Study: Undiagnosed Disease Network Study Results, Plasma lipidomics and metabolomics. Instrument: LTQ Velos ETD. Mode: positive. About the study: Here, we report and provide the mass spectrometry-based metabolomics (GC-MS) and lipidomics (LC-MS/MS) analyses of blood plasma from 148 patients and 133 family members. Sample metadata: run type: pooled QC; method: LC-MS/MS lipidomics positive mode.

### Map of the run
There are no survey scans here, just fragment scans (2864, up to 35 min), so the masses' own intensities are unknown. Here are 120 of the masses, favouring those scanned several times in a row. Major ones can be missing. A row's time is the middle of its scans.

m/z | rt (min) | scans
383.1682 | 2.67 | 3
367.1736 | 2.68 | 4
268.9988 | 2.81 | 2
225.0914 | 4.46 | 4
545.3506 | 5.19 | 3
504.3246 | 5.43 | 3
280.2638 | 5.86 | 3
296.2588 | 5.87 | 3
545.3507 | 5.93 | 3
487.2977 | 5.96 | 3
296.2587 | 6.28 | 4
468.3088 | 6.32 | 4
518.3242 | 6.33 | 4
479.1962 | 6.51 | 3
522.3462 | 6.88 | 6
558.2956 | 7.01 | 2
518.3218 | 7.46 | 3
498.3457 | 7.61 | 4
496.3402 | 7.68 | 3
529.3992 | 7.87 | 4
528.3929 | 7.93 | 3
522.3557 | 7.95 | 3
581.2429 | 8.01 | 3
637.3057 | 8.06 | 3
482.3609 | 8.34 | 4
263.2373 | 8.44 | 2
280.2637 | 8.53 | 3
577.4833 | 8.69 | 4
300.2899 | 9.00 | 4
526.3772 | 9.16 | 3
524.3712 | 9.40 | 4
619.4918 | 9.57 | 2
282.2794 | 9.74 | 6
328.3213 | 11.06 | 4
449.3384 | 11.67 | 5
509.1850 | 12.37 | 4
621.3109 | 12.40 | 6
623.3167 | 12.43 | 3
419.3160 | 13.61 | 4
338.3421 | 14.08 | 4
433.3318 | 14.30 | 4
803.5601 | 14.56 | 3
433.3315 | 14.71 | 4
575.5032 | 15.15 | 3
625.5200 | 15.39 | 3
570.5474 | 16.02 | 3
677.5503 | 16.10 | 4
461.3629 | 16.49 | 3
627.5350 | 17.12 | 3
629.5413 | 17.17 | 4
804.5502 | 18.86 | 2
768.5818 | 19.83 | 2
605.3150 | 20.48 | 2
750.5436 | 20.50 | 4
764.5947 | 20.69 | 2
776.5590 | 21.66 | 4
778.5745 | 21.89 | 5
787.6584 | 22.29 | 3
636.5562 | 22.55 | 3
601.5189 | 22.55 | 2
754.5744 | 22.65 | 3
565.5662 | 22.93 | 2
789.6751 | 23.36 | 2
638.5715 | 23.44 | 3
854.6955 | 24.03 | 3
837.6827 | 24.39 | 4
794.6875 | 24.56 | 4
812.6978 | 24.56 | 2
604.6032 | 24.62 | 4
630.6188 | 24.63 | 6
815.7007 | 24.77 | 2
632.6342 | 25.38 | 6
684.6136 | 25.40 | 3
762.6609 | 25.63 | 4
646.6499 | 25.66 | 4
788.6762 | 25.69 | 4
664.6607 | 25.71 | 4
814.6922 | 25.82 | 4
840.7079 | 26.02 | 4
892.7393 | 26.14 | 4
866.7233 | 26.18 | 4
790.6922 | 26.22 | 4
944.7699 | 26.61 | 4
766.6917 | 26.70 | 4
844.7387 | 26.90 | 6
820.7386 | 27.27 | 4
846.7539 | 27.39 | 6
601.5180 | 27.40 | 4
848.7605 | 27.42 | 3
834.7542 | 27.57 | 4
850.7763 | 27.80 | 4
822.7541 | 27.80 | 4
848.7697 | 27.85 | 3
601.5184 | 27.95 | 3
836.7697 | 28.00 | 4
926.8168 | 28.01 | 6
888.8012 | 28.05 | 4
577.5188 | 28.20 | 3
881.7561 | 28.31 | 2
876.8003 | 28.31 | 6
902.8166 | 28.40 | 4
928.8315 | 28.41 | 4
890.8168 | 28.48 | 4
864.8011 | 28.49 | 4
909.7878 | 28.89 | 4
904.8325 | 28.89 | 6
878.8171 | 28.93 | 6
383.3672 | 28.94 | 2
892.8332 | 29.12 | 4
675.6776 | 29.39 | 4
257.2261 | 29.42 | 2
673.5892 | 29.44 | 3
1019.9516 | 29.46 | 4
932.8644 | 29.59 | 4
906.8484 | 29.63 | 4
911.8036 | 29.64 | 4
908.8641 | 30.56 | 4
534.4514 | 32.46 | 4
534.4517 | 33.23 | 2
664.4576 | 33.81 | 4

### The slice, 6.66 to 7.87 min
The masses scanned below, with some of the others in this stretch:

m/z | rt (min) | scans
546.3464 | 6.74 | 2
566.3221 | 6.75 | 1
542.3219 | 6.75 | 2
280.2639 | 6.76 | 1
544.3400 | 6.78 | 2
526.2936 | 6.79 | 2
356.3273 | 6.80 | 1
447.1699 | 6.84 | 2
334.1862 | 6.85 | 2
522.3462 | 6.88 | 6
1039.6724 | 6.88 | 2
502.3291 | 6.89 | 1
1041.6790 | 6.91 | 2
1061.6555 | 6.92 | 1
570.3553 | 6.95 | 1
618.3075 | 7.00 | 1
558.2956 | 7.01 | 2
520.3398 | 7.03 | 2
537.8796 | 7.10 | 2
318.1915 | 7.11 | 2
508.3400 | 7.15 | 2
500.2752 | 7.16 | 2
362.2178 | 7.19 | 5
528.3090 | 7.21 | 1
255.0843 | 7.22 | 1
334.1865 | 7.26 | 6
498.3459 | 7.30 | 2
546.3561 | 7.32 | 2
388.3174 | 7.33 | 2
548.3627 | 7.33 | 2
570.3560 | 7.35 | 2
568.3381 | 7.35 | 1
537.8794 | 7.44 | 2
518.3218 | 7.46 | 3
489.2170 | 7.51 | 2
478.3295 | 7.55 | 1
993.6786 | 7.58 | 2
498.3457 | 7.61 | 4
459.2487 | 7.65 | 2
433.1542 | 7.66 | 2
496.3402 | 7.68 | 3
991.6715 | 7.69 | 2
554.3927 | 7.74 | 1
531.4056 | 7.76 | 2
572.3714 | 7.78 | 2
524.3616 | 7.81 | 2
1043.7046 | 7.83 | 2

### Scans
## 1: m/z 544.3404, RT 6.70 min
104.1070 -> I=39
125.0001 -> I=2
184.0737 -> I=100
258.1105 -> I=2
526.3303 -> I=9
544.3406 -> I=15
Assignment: Lipid: LPC 20:4 (C28H50NO7P, [M+H]+).
Fragment ions:
- 104.1070 C5H14NO+
- 184.0737 C5H15NO4P+
- 526.3303 C28H49NO6P+ (loss of H2O)
- 544.3406 C28H51NO7P+ (precursor)

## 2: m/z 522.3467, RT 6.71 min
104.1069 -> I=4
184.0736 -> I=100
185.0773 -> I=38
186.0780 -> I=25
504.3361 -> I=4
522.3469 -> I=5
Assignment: Tentatively the lipid LPC 18:2 (C26H50NO7P, [M+H]+). What was isolated is the M+2 isotope of that ion.

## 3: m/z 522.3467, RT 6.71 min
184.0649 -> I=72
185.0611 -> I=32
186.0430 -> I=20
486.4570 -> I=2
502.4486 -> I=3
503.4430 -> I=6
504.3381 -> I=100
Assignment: Ion formula probably C26H51NO7P+. What was isolated is the M+2 isotope of that ion.

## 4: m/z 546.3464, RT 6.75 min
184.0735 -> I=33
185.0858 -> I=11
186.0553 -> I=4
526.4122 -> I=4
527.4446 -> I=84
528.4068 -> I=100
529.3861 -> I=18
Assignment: Ion formula probably C28H51NO7P+. What was isolated is the M+2 isotope of that ion.

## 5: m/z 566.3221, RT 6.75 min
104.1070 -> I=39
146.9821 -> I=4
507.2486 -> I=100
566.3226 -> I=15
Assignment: Appears at about the same time as scan 1, and the two masses fit one molecule, C28H50NO7P, as [M+H]+ there and [M+Na]+ here. Probably LPC 20:4, C28H50NO7P, as [M+Na]+.
Fragment ions:
- 104.1070 C5H14NO+
- 507.2486 C25H41NaO7P+ (loss of C3H9N)
- 566.3226 C28H50NNaO7P+ (precursor)

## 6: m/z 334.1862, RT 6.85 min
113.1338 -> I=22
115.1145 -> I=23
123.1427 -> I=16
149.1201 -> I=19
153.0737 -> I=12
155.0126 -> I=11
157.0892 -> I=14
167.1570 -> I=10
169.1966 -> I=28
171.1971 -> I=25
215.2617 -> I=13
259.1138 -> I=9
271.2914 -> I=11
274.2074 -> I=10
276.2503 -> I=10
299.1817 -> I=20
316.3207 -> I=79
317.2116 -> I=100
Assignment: The ion is C15H28NO7+. A better scan would help confirm this.

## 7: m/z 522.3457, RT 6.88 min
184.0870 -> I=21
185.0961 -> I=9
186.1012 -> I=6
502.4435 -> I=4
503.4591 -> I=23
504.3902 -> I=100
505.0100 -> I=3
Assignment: Ion formula probably C26H51NO7P+. What was isolated is the M+2 isotope of that ion.

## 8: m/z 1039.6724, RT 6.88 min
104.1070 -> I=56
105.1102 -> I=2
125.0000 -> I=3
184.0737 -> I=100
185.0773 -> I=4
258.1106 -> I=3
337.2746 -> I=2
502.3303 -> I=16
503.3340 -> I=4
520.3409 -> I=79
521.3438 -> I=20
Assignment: Ion formula probably C52H101N2O14P2+. Class: Glycerophospholipids.
Fragment ions:
- 104.1070 C5H14NO+
- 184.0737 C5H15NO4P+

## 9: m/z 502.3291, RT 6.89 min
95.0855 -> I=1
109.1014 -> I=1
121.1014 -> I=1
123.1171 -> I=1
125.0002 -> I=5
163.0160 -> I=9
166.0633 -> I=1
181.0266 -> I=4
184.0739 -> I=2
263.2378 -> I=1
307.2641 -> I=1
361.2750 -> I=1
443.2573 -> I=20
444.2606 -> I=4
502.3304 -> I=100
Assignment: Probably LPC O-18:4, C26H48NO6P, as [M+H]+.
Fragment ions:
- 95.0855 C7H11+
- 125.0002 C2H6O4P+
- 163.0160 C5H8O4P+
- 181.0266 C5H10O5P+
- 184.0739 C5H15NO4P+
- 263.2378 C18H31O+
- 443.2573 C23H40O6P+ (loss of C3H9N)
- 502.3304 C26H49NO6P+ (precursor)

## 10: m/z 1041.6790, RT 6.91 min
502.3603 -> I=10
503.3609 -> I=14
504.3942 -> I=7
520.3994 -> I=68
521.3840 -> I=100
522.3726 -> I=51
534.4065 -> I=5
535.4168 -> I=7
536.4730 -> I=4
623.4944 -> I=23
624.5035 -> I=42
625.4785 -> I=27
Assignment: Ion formula probably C52H101N2O14P2+. What was isolated is the M+2 isotope of that ion.

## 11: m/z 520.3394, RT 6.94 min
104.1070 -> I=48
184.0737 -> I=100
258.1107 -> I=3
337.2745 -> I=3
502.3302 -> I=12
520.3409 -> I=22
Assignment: Level 3: LPC 18:2 | C26H50NO7P | [M+H]+.
Fragment ions:
- 104.1070 C5H14NO+
- 184.0737 C5H15NO4P+
- 502.3302 C26H49NO6P+ (loss of H2O)
- 520.3409 C26H51NO7P+ (precursor)

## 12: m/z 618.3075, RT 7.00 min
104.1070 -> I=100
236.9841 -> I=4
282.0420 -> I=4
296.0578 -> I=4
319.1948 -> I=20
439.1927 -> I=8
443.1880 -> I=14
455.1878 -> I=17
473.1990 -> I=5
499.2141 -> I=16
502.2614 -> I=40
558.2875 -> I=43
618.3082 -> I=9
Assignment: Precursor loses C2H4O2 to 558.2875. Fragments with one fitting formula: 104.1070 C5H14NO+. Often a marker: 104.1070 (choline); isomers are possible.

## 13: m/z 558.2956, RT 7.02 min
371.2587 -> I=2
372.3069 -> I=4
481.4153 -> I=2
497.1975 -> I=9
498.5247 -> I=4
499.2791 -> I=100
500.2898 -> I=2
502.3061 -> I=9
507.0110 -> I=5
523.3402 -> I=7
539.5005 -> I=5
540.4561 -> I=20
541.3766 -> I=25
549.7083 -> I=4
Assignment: Elutes with scan 11, and the two masses fit one molecule, C26H50NO7P, as [M+H]+ there and [M+K]+ here. So this ion is probably C26H50KNO7P+.

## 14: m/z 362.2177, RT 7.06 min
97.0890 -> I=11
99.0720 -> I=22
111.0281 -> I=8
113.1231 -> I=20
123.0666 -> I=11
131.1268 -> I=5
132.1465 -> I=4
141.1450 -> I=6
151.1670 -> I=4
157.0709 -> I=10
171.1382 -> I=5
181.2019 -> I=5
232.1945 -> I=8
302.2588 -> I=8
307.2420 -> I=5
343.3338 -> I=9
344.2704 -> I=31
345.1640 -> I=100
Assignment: The ion is C17H32NO7+. A better scan would help confirm this.

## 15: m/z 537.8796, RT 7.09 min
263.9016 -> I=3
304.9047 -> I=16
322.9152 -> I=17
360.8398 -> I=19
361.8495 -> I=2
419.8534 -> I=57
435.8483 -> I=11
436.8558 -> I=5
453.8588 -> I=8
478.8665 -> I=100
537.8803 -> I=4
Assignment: Reads as inorganic or metal-containing ion.

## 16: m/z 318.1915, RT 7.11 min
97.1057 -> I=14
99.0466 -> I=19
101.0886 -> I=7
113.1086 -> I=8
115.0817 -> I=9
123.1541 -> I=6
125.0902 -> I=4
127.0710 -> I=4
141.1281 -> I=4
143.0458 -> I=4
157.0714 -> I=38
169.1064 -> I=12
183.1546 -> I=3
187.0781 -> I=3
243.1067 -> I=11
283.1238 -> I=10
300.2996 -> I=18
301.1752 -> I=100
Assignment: The ion is C15H28NO6+. A better scan would help confirm this. Some main peaks are unassigned, so the spectrum may be mixed.

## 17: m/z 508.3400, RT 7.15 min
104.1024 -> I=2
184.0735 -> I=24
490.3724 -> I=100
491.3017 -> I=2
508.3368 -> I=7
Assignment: Ion formula probably C25H51NO7P+. Some main peaks are unassigned, so the spectrum may be mixed.

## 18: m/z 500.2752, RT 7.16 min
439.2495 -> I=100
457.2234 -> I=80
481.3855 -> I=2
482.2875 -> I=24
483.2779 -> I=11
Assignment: The ion is C23H44NNaO7P+. A better scan would help confirm this.

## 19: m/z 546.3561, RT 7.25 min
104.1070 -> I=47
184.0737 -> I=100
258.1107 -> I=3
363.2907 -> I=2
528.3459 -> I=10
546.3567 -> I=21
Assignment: Fragments are those of a lysophosphatidylcholine. Mass fits LPC 20:3, C28H52NO7P, as [M+H]+. The chain is known only by its carbons and double bonds.
Fragment ions:
- 104.1070 C5H14NO+
- 184.0737 C5H15NO4P+
- 528.3459 C28H51NO6P+ (loss of H2O)
- 546.3567 C28H53NO7P+ (precursor)

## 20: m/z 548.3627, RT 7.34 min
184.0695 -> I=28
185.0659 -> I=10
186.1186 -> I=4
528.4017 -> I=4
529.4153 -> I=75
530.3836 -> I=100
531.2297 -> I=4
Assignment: Ion formula probably C28H53NO7P+. What was isolated is the M+2 isotope of that ion.

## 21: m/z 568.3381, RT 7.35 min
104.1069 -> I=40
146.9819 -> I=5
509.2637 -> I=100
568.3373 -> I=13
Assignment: Elutes with scan 19, and together they fit one molecule, C28H52NO7P, as [M+H]+ there and [M+Na]+ here. That would make the ion C28H52NNaO7P+.
Fragment ions:
- 104.1069 C5H14NO+
- 146.9819 C2H5NaO4P+
- 509.2637 C25H43NaO7P+ (loss of C3H9N)
- 568.3373 C28H52NNaO7P+ (precursor)

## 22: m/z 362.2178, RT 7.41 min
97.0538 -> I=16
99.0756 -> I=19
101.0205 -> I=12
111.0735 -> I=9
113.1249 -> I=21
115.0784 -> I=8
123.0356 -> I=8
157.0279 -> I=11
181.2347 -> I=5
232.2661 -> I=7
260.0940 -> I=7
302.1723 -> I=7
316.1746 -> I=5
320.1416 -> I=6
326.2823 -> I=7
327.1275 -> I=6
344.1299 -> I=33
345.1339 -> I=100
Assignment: Ion formula probably C17H32NO7+. A better scan would help confirm this.

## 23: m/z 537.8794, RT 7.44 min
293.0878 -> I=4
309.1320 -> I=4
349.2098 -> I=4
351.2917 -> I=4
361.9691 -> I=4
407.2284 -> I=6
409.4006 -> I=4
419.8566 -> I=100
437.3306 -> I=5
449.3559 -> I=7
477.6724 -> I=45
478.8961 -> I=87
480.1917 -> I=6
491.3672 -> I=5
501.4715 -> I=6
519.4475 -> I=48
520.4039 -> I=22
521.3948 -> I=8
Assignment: Reads as inorganic or metal-containing ion. A better scan would help confirm this.

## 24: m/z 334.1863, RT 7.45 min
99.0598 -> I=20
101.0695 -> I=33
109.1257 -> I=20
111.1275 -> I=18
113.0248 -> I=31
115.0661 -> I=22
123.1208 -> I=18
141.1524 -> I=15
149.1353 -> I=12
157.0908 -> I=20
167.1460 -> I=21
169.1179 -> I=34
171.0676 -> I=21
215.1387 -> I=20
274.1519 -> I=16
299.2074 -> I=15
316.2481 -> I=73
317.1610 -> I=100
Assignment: The ion is C15H28NO7+. A better scan would help confirm this.

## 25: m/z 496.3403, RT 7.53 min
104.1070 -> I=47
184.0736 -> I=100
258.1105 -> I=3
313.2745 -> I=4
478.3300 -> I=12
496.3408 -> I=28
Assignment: Level 3: LPC 16:0 | C24H50NO7P | [M+H]+.
Fragment ions:
- 104.1070 C5H14NO+
- 184.0736 C5H15NO4P+
- 478.3300 C24H49NO6P+ (loss of H2O)
- 496.3408 C24H51NO7P+ (precursor)

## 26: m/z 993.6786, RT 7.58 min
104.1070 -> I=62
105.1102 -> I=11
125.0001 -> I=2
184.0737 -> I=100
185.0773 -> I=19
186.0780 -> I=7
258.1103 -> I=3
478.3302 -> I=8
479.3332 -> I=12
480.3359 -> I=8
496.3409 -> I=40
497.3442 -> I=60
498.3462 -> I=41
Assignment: Ion formula probably C48H101N2O14P2+. What was isolated is the M+2 isotope of that ion.

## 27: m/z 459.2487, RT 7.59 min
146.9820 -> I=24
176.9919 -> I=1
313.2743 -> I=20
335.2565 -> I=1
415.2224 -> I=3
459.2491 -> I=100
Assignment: Tentatively C=COP(=O)(O)OCC(O)COC(=O)CCCCCCCCCCCCCCC or a related isomer (C21H41O7P, [M+Na]+). Class: Glycerophospholipids.
Candidates for C21H41O7P [M+Na]+, with the chance of each:
- C=COP(=O)(O)OCC(O)COC(=O)CCCCCCCCCCCCCCC: 0.25
- CCCCCCCCCCCCCCCC(=O)OCC(O)COP1(=O)OCCO1 (in silico): 0.10
- not listed: 0.65
Fragment ions:
- 146.9820 C2H5NaO4P+
- 313.2743 C19H37O3+
- 415.2224 C19H37NaO6P+ (loss of C2H4O)
- 459.2491 C21H41NaO7P+ (precursor)

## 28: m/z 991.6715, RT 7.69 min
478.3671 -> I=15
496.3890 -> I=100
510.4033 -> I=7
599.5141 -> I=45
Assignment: Appears at about the same time as scan 25, and together they fit one molecule, C24H50NO7P, as [M+H]+ there and [2M+H]+ here. That would make the ion C48H101N2O14P2+.

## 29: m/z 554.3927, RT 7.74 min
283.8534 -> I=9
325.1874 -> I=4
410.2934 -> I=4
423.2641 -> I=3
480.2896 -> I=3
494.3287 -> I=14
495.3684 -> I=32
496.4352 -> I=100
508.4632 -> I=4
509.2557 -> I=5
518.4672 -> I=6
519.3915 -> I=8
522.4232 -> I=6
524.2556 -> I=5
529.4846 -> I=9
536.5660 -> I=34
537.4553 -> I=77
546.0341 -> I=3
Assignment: Ion formula probably C26H57N3O7P+. A better scan would help confirm this.

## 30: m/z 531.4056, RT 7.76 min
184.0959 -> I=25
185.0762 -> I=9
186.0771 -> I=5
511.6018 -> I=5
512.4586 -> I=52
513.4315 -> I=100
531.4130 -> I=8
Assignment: Ion formula probably C33H55O5+. A better scan would help confirm this. Some main peaks are unassigned, so the spectrum may be mixed.

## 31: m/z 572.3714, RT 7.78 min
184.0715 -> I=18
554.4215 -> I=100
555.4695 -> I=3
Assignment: Ion formula probably C30H55NO7P+. Some main peaks are unassigned, so the spectrum may be mixed.

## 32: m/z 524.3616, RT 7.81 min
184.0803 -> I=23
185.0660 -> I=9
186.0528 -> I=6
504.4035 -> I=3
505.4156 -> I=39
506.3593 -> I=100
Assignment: The ion is C26H53NO7P+. What was isolated is the M+2 isotope of that ion.

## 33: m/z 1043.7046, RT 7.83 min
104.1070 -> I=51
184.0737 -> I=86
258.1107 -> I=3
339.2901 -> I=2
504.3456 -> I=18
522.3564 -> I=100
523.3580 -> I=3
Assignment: The ion is C52H105N2O14P2+. Class: Glycerophospholipids.
Fragment ions:
- 104.1070 C5H14NO+
- 184.0737 C5H15NO4P+
- 504.3456 C26H51NO6P+

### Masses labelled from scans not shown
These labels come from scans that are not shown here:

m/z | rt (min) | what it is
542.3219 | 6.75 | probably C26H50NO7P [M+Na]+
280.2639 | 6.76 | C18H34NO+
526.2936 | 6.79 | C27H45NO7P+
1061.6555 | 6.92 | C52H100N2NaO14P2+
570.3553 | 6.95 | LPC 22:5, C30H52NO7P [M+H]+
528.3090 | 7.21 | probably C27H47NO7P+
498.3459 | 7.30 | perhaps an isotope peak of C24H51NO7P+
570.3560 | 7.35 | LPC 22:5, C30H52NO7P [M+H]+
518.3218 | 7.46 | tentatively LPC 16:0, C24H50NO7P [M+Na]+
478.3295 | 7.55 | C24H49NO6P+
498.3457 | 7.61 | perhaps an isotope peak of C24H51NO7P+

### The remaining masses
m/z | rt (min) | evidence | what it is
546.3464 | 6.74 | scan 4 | perhaps an isotope peak of C28H51NO7P+
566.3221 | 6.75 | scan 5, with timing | probably [M+Na]+ of the molecule that gives 544.3400 (LPC 20:4)
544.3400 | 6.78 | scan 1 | LPC 20:4, C28H50NO7P [M+H]+
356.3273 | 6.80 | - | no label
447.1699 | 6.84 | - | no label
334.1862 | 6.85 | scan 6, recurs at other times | probably C15H28NO7+ (perhaps background, or a peak's tail)
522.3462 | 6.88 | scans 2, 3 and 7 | perhaps an isotope peak of C26H51NO7P+
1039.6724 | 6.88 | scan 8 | tentatively C52H101N2O14P2+
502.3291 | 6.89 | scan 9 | likely LPC O-18:4, C26H48NO6P [M+H]+
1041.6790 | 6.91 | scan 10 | perhaps an isotope peak of C52H101N2O14P2+
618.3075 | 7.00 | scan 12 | no label
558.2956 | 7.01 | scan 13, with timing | probably [M+K]+ of the molecule that gives 520.3398 (LPC 18:2)
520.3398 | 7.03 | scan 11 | LPC 18:2, C26H50NO7P [M+H]+
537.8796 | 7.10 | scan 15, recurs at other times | probably an inorganic or metal-containing ion (perhaps background, or a peak's tail)
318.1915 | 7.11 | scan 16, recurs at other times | probably C15H28NO6+ (the spectrum may be mixed) (perhaps background, or a peak's tail)
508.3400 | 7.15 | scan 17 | tentatively C25H51NO7P+ (the spectrum may be mixed)
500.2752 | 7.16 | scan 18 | probably C23H44NNaO7P+
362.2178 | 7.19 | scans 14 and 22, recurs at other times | probably C17H32NO7+ (perhaps background, or a peak's tail)
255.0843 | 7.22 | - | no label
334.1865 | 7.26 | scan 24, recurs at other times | probably C15H28NO7+ (perhaps background, or a peak's tail)
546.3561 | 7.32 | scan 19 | LPC 20:3, C28H52NO7P [M+H]+
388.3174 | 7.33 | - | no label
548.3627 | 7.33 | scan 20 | perhaps an isotope peak of C28H53NO7P+
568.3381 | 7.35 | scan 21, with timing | probably [M+Na]+ of the molecule that gives 546.3561 (LPC 20:3)
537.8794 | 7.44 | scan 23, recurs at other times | probably an inorganic or metal-containing ion (perhaps background, or a peak's tail)
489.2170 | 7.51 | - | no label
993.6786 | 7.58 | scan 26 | perhaps an isotope peak of C48H101N2O14P2+
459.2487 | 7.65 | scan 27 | tentatively C=COP(=O)(O)OCC(O)COC(=O)CCCCCCCCCCCCCCC or an isomer, C21H41O7P [M+Na]+
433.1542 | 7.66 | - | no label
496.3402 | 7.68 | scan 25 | LPC 16:0, C24H50NO7P [M+H]+
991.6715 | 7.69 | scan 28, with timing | probably [2M+H]+ of the molecule that gives 496.3402 (LPC 16:0)
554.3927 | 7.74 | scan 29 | tentatively C26H57N3O7P+
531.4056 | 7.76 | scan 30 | tentatively C33H55O5+ (the spectrum may be mixed)
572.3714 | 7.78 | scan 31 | tentatively C30H55NO7P+ (the spectrum may be mixed)
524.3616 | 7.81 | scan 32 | perhaps an isotope peak of C26H53NO7P+
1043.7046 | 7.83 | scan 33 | C52H105N2O14P2+

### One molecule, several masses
- At 6.78 min, 2 masses probably come from one molecule, LPC 20:4 (C28H50NO7P): 544.3400 [M+H]+ and 566.3221 [M+Na]+.
- At 7.03 min, 2 masses probably come from one molecule, LPC 18:2 (C26H50NO7P): 520.3398 [M+H]+ and 558.2956 [M+K]+.
- At 7.32 min, 2 masses probably come from one molecule, LPC 20:3 (C28H52NO7P): 546.3561 [M+H]+ and 568.3381 [M+Na]+.
- At 7.68 min, 2 masses probably come from one molecule, LPC 16:0 (C24H50NO7P): 496.3402 [M+H]+ and 991.6715 [2M+H]+.